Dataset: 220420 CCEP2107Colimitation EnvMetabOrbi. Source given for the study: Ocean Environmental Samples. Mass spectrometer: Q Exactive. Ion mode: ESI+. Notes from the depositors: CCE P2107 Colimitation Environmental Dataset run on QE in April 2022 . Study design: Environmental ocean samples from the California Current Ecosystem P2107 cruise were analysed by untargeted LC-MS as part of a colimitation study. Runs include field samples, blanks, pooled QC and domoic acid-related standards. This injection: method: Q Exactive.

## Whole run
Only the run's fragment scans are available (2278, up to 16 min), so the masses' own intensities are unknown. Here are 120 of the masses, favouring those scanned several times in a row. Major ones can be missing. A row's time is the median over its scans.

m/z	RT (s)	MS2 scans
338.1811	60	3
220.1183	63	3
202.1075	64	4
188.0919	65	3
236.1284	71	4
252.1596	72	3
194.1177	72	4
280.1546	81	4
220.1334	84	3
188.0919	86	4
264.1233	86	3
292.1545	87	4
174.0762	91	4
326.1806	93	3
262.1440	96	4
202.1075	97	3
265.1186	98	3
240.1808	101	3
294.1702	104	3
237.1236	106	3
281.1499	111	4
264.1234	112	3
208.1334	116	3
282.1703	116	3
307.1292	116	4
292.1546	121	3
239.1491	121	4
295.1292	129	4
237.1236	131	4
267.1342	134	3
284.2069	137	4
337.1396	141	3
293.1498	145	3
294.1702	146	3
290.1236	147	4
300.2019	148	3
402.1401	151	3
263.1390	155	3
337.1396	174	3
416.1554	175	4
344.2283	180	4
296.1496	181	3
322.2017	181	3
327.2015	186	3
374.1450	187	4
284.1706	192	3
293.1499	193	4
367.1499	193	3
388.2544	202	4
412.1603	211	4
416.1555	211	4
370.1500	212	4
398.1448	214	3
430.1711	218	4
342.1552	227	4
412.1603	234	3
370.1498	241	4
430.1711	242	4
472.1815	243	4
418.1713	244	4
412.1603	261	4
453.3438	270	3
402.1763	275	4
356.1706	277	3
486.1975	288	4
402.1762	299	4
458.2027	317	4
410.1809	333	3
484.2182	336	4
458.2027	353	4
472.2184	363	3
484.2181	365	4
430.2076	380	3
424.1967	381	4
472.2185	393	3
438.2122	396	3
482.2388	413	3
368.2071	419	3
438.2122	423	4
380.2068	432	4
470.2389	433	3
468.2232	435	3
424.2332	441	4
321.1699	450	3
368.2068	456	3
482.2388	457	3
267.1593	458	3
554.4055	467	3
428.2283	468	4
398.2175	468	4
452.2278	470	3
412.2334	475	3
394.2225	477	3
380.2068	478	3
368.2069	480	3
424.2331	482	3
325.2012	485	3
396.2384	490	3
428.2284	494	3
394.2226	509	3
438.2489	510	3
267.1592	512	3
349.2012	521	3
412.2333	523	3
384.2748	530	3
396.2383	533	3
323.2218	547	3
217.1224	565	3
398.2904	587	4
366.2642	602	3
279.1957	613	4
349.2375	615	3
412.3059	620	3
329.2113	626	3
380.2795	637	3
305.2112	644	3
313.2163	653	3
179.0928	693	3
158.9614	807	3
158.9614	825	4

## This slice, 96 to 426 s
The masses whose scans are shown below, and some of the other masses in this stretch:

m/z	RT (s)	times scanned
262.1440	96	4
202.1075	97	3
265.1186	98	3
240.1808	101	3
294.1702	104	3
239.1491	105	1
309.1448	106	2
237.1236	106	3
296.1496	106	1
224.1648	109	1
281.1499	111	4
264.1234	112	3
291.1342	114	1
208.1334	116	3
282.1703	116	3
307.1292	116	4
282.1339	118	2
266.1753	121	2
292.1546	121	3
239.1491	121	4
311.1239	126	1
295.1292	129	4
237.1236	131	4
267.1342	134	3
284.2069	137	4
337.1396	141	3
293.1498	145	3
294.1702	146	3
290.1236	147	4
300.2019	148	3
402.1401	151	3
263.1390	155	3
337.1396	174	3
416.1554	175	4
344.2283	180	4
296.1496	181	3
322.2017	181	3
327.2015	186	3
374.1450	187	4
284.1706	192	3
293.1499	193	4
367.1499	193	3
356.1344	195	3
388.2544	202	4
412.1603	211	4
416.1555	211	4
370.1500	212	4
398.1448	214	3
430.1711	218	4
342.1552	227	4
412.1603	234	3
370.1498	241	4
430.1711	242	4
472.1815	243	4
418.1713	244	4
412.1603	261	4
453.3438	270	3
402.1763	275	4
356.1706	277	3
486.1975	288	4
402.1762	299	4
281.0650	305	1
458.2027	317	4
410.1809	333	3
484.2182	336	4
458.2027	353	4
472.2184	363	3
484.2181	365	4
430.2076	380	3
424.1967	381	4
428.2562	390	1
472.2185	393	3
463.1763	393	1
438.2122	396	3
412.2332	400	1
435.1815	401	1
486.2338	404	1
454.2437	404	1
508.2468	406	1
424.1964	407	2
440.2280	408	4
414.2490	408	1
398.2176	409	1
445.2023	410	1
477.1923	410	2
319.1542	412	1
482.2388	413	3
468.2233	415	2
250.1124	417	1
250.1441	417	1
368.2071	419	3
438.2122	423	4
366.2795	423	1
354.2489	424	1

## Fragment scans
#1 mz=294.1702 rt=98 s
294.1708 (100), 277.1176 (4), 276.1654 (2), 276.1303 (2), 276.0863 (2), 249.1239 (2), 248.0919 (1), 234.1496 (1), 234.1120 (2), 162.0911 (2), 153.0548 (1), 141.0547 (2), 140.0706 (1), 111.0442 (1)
Tentative composition C16H24NO4+.
Peak formulas, by exact mass: 111.0442 = C6H7O2+; 140.0706 = C7H10NO2+; 141.0547 = C7H9O3+; 153.0548 = C8H9O3+; 162.0911 = C10H12NO+; 234.1120 = C13H16NO3+ (loss of C3H8O); 234.1496 = C14H20NO2+ (loss of C2H4O2); 294.1708 = C16H24NO4+ (precursor)

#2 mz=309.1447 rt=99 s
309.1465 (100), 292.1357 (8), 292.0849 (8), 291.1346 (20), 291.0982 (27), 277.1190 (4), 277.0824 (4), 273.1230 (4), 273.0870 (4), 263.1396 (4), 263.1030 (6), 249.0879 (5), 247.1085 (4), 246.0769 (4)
Ion formula C15H21N2O5+; adduct and structure open.
Peak formulas, by exact mass: 246.0769 = C13H12NO4+; 247.1085 = C13H15N2O3+ (loss of C2H6O2); 249.0879 = C12H13N2O4+ (loss of C3H8O); 263.1030 = C13H15N2O4+ (loss of C2H6O); 263.1396 = C14H19N2O3+ (loss of CH2O2); 273.1230 = C15H17N2O3+ (loss of 2 H2O); 277.1190 = C14H17N2O4+ (loss of CH4O); 291.1346 = C15H19N2O4+ (loss of H2O); 309.1465 = C15H21N2O5+ (precursor)

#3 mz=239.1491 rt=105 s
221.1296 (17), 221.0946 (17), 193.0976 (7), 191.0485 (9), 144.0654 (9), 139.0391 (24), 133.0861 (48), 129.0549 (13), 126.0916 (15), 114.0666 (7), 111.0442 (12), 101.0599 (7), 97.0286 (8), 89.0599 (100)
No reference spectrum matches. Formula: undetermined. Small ions: 133.0861 C6H13O3+, 126.0916 C7H12NO+, 114.0666 C4H8N3O+, 89.0599 C4H9O2+. Commonly read as 133.0861 (polyethylene glycol unit), 89.0599 (polyethylene glycol unit), though other structures fit.

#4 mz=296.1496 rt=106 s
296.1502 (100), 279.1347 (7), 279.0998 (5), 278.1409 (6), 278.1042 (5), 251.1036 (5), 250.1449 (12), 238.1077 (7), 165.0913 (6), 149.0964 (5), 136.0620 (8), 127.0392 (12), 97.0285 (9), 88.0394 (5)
Likely formula C15H21NO5 ([M+H]+, ion C15H22NO5+).
Peak formulas, by exact mass: 88.0394 = C3H6NO2+; 97.0285 = C5H5O2+; 127.0392 = C6H7O3+; 149.0964 = C10H13O+; 165.0913 = C10H13O2+; 238.1077 = C12H16NO4+ (loss of C3H6O); 250.1449 = C14H20NO3+ (loss of CH2O2); 296.1502 = C15H22NO5+ (precursor)

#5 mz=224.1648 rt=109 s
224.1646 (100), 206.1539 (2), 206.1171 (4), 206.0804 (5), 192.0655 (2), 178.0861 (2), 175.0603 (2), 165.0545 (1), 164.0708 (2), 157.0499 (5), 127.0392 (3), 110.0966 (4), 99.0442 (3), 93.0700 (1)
Tentative composition C13H22NO2+. This ion alone may not settle the call.

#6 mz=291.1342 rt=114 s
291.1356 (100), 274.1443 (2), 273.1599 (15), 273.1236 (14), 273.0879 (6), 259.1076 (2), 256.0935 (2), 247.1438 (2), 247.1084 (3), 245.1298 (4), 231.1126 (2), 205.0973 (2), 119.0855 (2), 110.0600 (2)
Tentative composition C15H19N2O4+.
Peak formulas, by exact mass: 110.0600 = C6H8NO+; 119.0855 = C9H11+; 205.0973 = C11H13N2O2+ (loss of C4H6O2); 231.1126 = C13H15N2O2+ (loss of C2H4O2); 247.1084 = C13H15N2O3+ (loss of C2H4O); 247.1438 = C14H19N2O2+ (loss of CO2); 259.1076 = C14H15N2O3+ (loss of CH4O); 273.1236 = C15H17N2O3+ (loss of H2O); 291.1356 = C15H19N2O4+ (precursor)

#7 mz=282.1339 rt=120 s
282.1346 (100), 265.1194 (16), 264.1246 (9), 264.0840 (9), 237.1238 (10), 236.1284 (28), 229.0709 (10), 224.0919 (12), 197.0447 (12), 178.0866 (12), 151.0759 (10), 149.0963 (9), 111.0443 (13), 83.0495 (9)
Likely formula C14H19NO5 ([M+H]+, ion C14H20NO5+).
Candidates for C14H19NO5 [M+H]+, with the chance of each: CC(=O)CC(C)NC(Cc1ccc(O)c(O)c1)C(=O)O, p=10%; none of these, p=90%
Peak formulas, by exact mass: 83.0495 = C5H7O+; 111.0443 = C6H7O2+; 149.0963 = C10H13O+; 151.0759 = C9H11O2+; 178.0866 = C10H12NO2+; 197.0447 = C9H9O5+ (loss of C5H11N); 224.0919 = C11H14NO4+ (loss of C3H6O); 236.1284 = C13H18NO3+ (loss of CH2O2); 282.1346 = C14H20NO5+ (precursor)

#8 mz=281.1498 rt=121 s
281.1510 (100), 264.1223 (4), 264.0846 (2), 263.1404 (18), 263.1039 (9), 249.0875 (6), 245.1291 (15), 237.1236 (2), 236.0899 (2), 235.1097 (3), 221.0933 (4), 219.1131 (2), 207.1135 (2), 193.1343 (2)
Ion formula C14H21N2O4+; adduct and structure open. This scan alone may not settle the call.

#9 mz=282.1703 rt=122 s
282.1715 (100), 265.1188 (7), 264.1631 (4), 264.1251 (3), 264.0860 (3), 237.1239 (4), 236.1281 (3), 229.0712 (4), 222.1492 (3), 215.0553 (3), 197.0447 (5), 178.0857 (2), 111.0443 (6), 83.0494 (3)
Ion formula C15H24NO4+; adduct and structure open. This scan alone may not settle the call.

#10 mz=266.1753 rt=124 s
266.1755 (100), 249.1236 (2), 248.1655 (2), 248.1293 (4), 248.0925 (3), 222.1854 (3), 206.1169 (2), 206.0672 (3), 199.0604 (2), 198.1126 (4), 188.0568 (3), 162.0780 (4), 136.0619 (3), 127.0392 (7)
Ion formula C15H24NO3+; adduct and structure open. This scan alone may not settle the call.

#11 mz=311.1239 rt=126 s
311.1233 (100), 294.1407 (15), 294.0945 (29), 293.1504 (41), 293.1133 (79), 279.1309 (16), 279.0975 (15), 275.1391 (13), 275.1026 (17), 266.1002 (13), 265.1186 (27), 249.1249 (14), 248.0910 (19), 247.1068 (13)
Likely formula C14H18N2O6 ([M+H]+, ion C14H19N2O6+).
Peak formulas, by exact mass: 265.1186 = C13H17N2O4+ (loss of CH2O2); 275.1026 = C14H15N2O4+ (loss of 2 H2O); 279.0975 = C13H15N2O5+ (loss of CH4O); 293.1133 = C14H17N2O5+ (loss of H2O); 311.1233 = C14H19N2O6+ (precursor)

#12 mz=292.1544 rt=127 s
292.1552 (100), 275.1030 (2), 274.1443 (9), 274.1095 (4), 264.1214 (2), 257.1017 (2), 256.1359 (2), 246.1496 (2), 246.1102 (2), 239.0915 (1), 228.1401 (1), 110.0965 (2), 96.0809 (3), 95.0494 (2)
Likely formula C16H21NO4 ([M+H]+, ion C16H22NO4+).
Peak formulas, by exact mass: 95.0494 = C6H7O+; 96.0809 = C6H10N+; 110.0965 = C7H12N+; 246.1496 = C15H20NO2+ (loss of CH2O2); 274.1443 = C16H20NO3+ (loss of H2O); 292.1552 = C16H22NO4+ (precursor)

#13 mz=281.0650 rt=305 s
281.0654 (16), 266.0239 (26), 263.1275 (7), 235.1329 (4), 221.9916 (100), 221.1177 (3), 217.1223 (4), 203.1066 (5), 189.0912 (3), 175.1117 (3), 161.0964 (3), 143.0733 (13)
Likely formula C13H18BrN2 ([M]+, ion C13H18BrN2+).
Candidates for C13H18BrN2 [M]+, with the chance of each: 2-(5-bromo-1H-indol-3-yl)ethyl-trimethylazanium, C[N+](C)(C)CCc1c[nH]c2ccc(Br)cc12, p=16%; C[N+](C)(C)CCc1c[nH]c2cc(Br)ccc12 (in silico), p=5%; none of these, p=79%
Peak formulas, by exact mass: 143.0733 = C10H9N+•; 221.9916 = C10H9BrN+ (loss of C3H9N); 281.0654 = C13H18BrN2+ (precursor)

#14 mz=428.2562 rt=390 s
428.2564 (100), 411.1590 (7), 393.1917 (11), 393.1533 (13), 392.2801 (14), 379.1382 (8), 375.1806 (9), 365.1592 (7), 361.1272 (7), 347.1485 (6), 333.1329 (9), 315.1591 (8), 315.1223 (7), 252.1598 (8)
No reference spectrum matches. Formula: undetermined. Losses from the precursor: HCl to 392.2801.

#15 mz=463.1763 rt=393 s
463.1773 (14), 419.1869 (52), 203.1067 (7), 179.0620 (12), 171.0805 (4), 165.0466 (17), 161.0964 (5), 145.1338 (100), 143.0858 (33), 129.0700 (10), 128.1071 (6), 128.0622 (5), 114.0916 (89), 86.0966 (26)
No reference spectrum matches. Formula: undetermined. Losses from the precursor: CO2 to 419.1869. Small ions: 145.1338 C7H17N2O+, 143.0858 C11H11+, 129.0700 C10H9+, 128.1071 C7H14NO+, 114.0916 C6H12NO+, 86.0966 C5H12N+. Commonly read as 86.0966 (leucine or isoleucine immonium), though other structures fit.

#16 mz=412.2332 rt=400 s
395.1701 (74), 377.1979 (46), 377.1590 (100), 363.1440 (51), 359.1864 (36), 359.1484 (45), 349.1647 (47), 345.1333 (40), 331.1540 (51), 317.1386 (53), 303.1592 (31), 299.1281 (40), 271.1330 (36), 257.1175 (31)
Likely formula C21H30O7 ([M+NH4]+, ion C21H34NO7+).

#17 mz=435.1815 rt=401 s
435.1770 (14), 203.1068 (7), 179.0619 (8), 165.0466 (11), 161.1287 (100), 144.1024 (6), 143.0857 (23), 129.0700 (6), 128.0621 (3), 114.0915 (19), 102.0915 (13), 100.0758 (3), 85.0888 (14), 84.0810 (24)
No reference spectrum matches. Formula: undetermined. Small ions: 161.1287 C7H17N2O2+, 144.1024 C7H14NO2+, 143.0857 C11H11+, 129.0700 C10H9+, 114.0915 C6H12NO+, 102.0915 C5H12NO+, 84.0810 C5H10N+. Commonly read as 84.0810 (lysine or pipecolate immonium), though other structures fit.

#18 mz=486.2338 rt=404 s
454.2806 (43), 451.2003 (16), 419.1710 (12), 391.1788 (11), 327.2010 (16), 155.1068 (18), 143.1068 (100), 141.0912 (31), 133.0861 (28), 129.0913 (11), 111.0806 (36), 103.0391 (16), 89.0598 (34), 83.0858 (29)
Likely formula C23H32O10 ([M+NH4]+, ion C23H36NO10+). This scan alone may not settle the call.
Peak formulas, by exact mass: 83.0858 = C6H11+; 89.0598 = C4H9O2+; 103.0391 = C4H7O3+; 111.0806 = C7H11O+; 129.0913 = C7H13O2+; 133.0861 = C6H13O3+; 141.0912 = C8H13O2+; 143.1068 = C8H15O2+; 155.1068 = C9H15O2+; 327.2010 = C14H31O8+; 419.1710 = C22H27O8+

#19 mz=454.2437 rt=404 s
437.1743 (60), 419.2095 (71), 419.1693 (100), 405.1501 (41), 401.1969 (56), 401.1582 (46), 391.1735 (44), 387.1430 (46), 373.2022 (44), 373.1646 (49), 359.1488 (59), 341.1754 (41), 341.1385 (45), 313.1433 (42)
Likely formula C23H32O8 ([M+NH4]+, ion C23H36NO8+).

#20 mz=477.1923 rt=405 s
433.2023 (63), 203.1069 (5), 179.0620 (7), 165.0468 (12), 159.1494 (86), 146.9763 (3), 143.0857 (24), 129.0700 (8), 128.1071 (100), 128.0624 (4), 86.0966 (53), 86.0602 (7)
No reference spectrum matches. Tentative formulas, best first: C22H35Cl2N2O5+ 0.08. Losses from the precursor: CO2 to 433.2023. Small ions: 159.1494 C8H19N2O+, 143.0857 C11H11+, 129.0700 C10H9+, 128.1071 C7H14NO+, 86.0966 C5H12N+, 86.0602 C4H8NO+. Commonly read as 86.0966 (leucine or isoleucine immonium), though other structures fit.

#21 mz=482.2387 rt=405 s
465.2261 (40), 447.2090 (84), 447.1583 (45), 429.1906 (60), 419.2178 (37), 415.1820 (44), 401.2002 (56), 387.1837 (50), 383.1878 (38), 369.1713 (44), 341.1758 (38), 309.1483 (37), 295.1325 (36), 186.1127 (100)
Ion formula C24H36NO9+; adduct and structure open. This scan alone may not settle the call.

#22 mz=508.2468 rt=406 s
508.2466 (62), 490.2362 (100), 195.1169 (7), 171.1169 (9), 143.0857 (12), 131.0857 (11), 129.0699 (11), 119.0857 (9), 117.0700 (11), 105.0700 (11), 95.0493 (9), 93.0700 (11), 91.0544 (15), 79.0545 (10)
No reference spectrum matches. Tentative formulas, best first: C27H39ClNO6+ 0.12. Losses from the precursor: H2O to 490.2362. Small ions: 171.1169 C13H15+, 143.0857 C11H11+, 131.0857 C10H11+, 129.0699 C10H9+, 119.0857 C9H11+, 117.0700 C9H9+, 105.0700 C8H9+, 95.0493 C6H7O+, 93.0700 C7H9+, 91.0544 C7H7+, 79.0545 C6H7+.

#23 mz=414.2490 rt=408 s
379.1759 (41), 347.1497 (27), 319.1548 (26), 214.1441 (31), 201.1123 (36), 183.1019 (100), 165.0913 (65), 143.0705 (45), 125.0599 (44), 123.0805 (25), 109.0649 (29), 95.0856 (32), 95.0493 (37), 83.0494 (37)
Likely formula C21H35NO7 ([M+H]+, ion C21H36NO7+).
Peak formulas, by exact mass: 83.0494 = C5H7O+; 95.0493 = C6H7O+; 95.0856 = C7H11+; 109.0649 = C7H9O+; 123.0805 = C8H11O+; 125.0599 = C7H9O2+; 143.0705 = C7H11O3+; 165.0913 = C10H13O2+; 183.1019 = C10H15O3+; 201.1123 = C10H17O4+; 214.1441 = C11H20NO3+; 319.1548 = C18H23O5+

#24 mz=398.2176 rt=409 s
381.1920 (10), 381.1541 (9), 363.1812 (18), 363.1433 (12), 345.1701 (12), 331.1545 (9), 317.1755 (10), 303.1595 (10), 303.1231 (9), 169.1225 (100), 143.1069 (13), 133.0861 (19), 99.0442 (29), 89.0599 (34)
Likely formula C20H28O7 ([M+NH4]+, ion C20H32NO7+).
Peak formulas, by exact mass: 89.0599 = C4H9O2+; 99.0442 = C5H7O2+; 133.0861 = C6H13O3+; 143.1069 = C8H15O2+; 169.1225 = C10H17O2+; 303.1231 = C17H19O5+; 303.1595 = C18H23O4+; 317.1755 = C19H25O4+; 331.1545 = C19H23O5+; 345.1701 = C20H25O5+ (loss of 2 H2O + NH3); 363.1812 = C20H27O6+ (loss of H2O + NH3); 381.1920 = C20H29O7+ (loss of NH3)

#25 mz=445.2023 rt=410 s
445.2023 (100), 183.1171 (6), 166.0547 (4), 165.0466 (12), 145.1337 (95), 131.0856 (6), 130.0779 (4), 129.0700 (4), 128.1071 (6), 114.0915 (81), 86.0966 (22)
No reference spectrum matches. Formula: undetermined. Small ions: 145.1337 C7H17N2O+, 131.0856 C10H11+, 128.1071 C7H14NO+, 114.0915 C6H12NO+, 86.0966 C5H12N+. Commonly read as 86.0966 (leucine or isoleucine immonium), though other structures fit.

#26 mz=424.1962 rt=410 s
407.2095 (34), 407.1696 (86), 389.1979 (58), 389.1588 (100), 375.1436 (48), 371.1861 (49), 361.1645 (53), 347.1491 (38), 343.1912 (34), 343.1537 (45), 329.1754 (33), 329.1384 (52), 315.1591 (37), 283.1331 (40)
Ion formula C21H30NO8+; adduct and structure open.
Peak formulas, by exact mass: 283.1331 = C18H19O3+; 315.1591 = C19H23O4+; 329.1384 = C19H21O5+; 329.1754 = C20H25O4+ (loss of CH5NO4); 343.1537 = C20H23O5+; 347.1491 = C19H23O6+ (loss of C2H7NO2); 361.1645 = C20H25O6+ (loss of CH5NO2); 375.1436 = C20H23O7+; 407.1696 = C21H27O8+ (loss of NH3)

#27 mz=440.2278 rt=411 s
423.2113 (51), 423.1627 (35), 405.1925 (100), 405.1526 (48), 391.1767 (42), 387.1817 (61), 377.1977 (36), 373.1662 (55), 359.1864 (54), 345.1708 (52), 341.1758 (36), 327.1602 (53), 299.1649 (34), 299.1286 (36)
Likely formula C22H30O8 ([M+NH4]+, ion C22H34NO8+).
Peak formulas, by exact mass: 299.1649 = C19H23O3+; 327.1602 = C20H23O4+; 341.1758 = C21H25O4+; 345.1708 = C20H25O5+; 359.1864 = C21H27O5+; 387.1817 = C22H27O6+ (loss of 2 H2O + NH3); 391.1767 = C21H27O7+

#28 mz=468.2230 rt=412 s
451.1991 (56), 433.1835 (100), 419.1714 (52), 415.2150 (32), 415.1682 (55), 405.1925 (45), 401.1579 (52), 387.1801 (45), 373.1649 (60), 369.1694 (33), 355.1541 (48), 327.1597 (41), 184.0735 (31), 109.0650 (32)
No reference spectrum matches. Formula: undetermined. Small ions: 109.0650 C7H9O+.

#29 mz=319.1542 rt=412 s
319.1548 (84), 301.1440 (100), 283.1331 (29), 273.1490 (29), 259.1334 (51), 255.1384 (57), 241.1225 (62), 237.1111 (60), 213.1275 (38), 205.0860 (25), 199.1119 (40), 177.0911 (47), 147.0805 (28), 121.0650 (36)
Likely formula C18H22O5 ([M+H]+, ion C18H23O5+).
Peak formulas, by exact mass: 121.0650 = C8H9O+; 147.0805 = C10H11O+; 177.0911 = C11H13O2+; 199.1119 = C14H15O+; 205.0860 = C12H13O3+; 213.1275 = C15H17O+; 241.1225 = C16H17O2+ (loss of C2H6O3); 255.1384 = C17H19O2+ (loss of CH2O2 + H2O); 259.1334 = C16H19O3+ (loss of C2H4O2); 273.1490 = C17H21O3+ (loss of CH2O2); 283.1331 = C18H19O3+ (loss of 2 H2O); 301.1440 = C18H21O4+ (loss of H2O); 319.1548 = C18H23O5+ (precursor)

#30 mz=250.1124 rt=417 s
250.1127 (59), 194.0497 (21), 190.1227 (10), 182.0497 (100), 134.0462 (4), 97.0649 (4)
[M+H]+ of C11H15N5S, probably N-(3-methylbut-2-enyl)-2-methylsulfanyl-7H-purin-6-amine, CSc1nc(NCC=C(C)C)c2[nH]cnc2n1. Likely class: Imidazopyrimidines.
Candidates for C11H15N5S [M+H]+, with the chance of each: N-(3-methylbut-2-enyl)-2-methylsulfanyl-7H-purin-6-amine, CSc1nc(NCC=C(C)C)c2[nH]cnc2n1, p=76%; none of these, p=24%
Peak formulas, by exact mass: 182.0497 = C6H8N5S+ (loss of C5H8); 194.0497 = C7H8N5S+ (loss of C4H8); 250.1127 = C11H16N5S+ (precursor)

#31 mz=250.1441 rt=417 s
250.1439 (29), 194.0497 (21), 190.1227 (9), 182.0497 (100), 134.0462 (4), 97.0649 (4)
Ion formula C14H20NO3+; adduct and structure open. This scan alone may not settle the call. Much of the strong signal is not assigned to this ion.

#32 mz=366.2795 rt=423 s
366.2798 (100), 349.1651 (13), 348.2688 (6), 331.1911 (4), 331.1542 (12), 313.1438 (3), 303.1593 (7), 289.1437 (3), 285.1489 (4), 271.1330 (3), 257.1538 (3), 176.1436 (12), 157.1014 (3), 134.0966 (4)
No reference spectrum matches. Formula: undetermined. Losses from the precursor: H2O to 348.2688. Small ions: 157.1014 C12H13+, 134.0966 C9H12N+.

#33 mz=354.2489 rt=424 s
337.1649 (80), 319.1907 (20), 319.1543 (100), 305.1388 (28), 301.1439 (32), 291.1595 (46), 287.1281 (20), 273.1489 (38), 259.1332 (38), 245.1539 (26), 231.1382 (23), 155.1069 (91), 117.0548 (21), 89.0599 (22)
Likely formula C16H32O7 ([M+NH4]+, ion C16H36NO7+). Much of the strong signal is not assigned to this ion.

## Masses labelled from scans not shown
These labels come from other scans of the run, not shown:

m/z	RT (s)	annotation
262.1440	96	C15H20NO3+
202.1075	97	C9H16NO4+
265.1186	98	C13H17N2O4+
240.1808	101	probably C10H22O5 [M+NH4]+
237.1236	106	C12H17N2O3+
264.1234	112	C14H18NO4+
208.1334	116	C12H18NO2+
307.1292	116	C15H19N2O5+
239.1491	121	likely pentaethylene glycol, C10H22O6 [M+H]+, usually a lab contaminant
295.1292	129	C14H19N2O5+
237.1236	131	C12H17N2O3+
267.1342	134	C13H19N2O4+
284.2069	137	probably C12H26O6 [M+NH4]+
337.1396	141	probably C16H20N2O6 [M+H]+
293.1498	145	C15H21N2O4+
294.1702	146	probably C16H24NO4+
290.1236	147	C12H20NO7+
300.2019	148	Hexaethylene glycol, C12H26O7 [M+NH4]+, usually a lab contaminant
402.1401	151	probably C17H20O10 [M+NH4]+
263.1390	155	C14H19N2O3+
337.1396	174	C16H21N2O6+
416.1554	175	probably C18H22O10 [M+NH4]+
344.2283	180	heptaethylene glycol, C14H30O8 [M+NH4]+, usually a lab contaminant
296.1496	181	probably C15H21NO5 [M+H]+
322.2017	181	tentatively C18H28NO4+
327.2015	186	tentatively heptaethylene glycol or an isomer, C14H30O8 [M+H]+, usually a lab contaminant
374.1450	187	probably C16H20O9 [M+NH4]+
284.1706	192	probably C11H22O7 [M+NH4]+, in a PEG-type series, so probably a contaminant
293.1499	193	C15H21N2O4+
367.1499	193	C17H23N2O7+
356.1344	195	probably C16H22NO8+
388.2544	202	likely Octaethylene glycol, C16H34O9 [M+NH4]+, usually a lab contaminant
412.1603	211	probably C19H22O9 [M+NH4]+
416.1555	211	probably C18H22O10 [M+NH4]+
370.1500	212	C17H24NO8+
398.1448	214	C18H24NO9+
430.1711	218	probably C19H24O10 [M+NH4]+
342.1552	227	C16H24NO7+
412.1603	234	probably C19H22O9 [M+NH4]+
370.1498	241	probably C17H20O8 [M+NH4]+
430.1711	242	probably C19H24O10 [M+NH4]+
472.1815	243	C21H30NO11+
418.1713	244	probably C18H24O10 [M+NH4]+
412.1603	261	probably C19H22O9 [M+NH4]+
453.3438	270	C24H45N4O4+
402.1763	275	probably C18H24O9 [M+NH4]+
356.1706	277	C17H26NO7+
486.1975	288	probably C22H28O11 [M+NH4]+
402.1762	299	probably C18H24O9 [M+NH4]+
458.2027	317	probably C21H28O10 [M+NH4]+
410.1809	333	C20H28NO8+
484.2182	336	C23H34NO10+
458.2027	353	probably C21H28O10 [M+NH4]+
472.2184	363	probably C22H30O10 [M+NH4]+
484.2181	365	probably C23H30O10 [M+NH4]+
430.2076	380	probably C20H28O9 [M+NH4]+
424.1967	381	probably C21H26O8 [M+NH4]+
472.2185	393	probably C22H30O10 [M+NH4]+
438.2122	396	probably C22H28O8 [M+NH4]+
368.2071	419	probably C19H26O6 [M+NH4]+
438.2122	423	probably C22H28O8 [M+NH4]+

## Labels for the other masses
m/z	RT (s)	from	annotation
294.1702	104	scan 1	tentatively C16H24NO4+
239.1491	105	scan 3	not assigned
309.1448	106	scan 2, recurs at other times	C15H21N2O5+ (perhaps background, or a peak's tail)
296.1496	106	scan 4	probably C15H21NO5 [M+H]+
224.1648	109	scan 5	tentatively C13H22NO2+
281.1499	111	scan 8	probably C14H21N2O4+
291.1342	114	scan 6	tentatively C15H19N2O4+
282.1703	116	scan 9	probably C15H24NO4+
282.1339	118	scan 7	probably C14H19NO5 [M+H]+
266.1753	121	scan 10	probably C15H24NO3+
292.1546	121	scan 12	probably C16H21NO4 [M+H]+
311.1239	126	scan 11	probably C14H18N2O6 [M+H]+
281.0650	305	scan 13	probably C13H18BrN2 [M]+
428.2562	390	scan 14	not assigned
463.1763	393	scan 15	not assigned
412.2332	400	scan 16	probably C21H30O7 [M+NH4]+
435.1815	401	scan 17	not assigned
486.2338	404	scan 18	probably C23H32O10 [M+NH4]+
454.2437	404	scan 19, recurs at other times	probably C23H32O8 [M+NH4]+ (perhaps background, or a peak's tail)
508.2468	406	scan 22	not assigned
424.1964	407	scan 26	C21H30NO8+
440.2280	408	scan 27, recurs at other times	probably C22H30O8 [M+NH4]+ (perhaps background, or a peak's tail)
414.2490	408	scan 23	probably C21H35NO7 [M+H]+
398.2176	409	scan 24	probably C20H28O7 [M+NH4]+
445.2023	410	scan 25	not assigned
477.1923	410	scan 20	not assigned
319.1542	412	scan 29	probably C18H22O5 [M+H]+
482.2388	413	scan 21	probably C24H36NO9+
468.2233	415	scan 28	not assigned
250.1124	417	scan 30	likely N-(3-methylbut-2-enyl)-2-methylsulfanyl-7H-purin-6-amine, C11H15N5S [M+H]+
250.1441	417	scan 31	probably C14H20NO3+ (the spectrum may be mixed)
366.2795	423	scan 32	not assigned
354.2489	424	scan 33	probably C16H32O7 [M+NH4]+ (the spectrum may be mixed)